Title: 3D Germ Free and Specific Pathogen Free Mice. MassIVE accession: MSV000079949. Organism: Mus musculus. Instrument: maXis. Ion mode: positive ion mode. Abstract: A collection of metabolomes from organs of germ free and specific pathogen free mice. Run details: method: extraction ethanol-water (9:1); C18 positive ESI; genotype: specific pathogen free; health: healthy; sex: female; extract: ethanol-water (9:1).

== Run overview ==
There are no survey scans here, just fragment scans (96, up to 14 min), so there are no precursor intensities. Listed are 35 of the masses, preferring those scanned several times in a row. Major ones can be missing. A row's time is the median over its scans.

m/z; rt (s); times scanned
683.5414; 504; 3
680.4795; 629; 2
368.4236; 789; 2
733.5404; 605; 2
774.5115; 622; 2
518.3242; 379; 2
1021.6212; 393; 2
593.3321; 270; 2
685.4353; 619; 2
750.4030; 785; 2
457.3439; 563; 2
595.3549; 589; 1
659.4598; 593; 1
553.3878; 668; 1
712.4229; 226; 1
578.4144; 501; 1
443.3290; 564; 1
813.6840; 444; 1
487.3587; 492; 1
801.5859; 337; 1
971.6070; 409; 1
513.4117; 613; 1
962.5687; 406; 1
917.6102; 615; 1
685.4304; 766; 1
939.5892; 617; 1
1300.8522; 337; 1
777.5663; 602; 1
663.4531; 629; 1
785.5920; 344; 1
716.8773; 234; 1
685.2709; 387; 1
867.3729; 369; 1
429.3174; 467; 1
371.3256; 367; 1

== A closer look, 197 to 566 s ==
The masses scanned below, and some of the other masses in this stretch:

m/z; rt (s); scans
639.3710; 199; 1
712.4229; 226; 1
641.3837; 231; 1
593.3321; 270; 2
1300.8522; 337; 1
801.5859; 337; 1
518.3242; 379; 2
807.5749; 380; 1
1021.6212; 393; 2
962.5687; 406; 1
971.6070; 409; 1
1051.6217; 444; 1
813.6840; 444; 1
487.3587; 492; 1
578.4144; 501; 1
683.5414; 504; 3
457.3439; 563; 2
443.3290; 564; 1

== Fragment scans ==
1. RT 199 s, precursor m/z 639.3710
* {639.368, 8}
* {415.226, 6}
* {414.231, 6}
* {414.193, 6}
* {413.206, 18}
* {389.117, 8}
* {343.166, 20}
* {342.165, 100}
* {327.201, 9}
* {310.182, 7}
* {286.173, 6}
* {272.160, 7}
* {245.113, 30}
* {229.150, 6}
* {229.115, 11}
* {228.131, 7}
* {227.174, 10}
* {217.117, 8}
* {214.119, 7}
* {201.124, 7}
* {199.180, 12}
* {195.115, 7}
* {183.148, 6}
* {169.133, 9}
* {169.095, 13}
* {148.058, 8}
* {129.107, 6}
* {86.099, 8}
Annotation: Ion C30H51N6O9+, likely [M+H]+ of C30H50N6O9; structure open. Class: Polypeptides. A better scan would help confirm this.
Annotated peaks:
- 639.368 = C30H51N6O9+ (precursor)
- 413.206 = C20H31NO8+•
- 342.165 = C15H24N3O6+
- 286.173 = C8H24N5O6+
- 272.160 = C12H22N3O4+
- 229.115 = C5H17N4O6+
- 228.131 = C5H18N5O5+
- 217.117 = C9H17N2O4+
- 214.119 = C9H16N3O3+
- 201.124 = C9H17N2O3+
- 199.180 = C11H23N2O+
- 169.133 = C9H17N2O+
- 169.095 = C6H11N5O+•

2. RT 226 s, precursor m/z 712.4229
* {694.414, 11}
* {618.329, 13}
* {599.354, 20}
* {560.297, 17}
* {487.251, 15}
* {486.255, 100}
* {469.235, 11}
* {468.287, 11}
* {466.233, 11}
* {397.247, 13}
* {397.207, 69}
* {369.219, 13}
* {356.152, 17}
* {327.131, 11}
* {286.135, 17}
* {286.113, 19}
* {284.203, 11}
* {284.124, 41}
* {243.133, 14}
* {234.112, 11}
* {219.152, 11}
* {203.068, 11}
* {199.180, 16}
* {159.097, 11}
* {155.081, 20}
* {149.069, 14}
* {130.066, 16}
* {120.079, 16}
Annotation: Neutral losses: H2O to 694.414. By mass alone: 130.066 C9H8N+. No formula scored well. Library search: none.

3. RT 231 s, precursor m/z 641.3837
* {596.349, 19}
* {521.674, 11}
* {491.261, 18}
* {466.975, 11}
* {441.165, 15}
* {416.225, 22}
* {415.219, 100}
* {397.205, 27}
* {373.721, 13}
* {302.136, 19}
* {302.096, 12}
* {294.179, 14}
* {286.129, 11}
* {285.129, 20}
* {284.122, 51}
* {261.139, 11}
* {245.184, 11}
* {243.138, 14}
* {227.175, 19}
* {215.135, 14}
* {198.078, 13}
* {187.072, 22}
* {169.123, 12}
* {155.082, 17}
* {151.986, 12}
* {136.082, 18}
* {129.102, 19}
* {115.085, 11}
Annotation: By mass alone: 169.123 C10H17O2+. No formula scored well. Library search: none.

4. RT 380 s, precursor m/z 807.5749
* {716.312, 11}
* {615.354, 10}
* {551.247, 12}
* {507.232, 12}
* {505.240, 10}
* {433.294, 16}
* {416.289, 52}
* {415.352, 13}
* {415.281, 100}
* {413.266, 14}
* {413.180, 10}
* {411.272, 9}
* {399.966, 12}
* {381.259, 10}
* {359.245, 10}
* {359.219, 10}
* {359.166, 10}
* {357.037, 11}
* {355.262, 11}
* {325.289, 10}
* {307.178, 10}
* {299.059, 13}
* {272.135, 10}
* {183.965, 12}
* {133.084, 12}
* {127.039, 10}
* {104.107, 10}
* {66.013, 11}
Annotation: Best ion formula, uncertain: C48H80NaO8+.
Annotated peaks:
- 416.289 = C24H41NaO4+•
- 415.281 = C24H40NaO4+
- 413.266 = C24H38NaO4+
- 359.245 = C19H35O6+
- 359.219 = C20H32NaO4+
- 325.289 = C24H37+
- 127.039 = C6H7O3+

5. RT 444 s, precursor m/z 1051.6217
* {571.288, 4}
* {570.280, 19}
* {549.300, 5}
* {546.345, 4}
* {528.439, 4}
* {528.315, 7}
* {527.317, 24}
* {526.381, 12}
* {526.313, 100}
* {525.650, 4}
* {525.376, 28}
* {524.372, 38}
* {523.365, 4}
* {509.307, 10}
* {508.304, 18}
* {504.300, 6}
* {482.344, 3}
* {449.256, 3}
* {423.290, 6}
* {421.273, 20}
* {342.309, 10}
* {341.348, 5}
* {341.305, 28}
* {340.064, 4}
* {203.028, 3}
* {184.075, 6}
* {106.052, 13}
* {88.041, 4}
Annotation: Best ion formula, uncertain: C48H97N2O18P2+. Much of the strong signal is not assigned to this ion.

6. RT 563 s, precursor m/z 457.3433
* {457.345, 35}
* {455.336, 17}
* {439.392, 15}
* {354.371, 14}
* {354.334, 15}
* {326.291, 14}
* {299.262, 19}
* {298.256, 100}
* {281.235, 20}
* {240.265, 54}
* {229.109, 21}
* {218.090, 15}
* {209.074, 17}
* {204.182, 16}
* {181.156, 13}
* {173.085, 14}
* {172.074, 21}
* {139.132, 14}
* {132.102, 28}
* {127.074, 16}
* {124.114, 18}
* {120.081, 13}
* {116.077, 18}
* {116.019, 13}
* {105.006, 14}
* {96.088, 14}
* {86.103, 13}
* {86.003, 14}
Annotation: By mass alone: 120.081 C8H10N+. No formula scored well. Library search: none.

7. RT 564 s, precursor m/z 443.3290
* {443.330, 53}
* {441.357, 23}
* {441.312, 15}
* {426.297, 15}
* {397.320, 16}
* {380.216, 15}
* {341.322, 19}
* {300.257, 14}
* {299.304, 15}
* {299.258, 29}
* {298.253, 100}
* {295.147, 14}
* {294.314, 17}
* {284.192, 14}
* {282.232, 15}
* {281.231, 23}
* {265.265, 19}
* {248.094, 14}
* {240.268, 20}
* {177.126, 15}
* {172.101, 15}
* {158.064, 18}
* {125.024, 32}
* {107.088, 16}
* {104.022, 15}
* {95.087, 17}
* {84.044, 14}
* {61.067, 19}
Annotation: Tentative formulas, best first: C24H47N2O3S+, score 0.59; C27H43N2O3+, score 0.15. If right, neutral C24H46N2O3S, [M+H]+. If C24H47N2O3S+: fragments: 341.322 C22H45S+, 298.253 C21H32N+, 294.314 C20H40N+, 281.231 C18H33S+, 265.265 C17H33N2+, 240.268 C16H34N+, 158.064 C7H12NOS+, 125.024 C6H5O3+, 84.044 C4H6NO+. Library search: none.

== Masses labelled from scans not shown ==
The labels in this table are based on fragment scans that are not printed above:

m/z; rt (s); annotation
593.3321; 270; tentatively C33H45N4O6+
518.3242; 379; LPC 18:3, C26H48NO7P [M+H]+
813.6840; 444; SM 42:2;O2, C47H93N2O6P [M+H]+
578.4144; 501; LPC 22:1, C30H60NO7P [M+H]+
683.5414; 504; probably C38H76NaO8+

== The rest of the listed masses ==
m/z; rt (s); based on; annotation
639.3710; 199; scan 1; probably C30H50N6O9 [M+H]+
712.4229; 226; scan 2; unknown
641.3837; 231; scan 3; unknown
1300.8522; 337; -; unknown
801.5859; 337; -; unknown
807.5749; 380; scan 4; tentatively C48H80NaO8+
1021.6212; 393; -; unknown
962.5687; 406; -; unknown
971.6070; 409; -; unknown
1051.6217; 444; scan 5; tentatively C48H97N2O18P2+ (the spectrum may be mixed)
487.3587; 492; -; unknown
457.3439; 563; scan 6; unknown
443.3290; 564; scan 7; unknown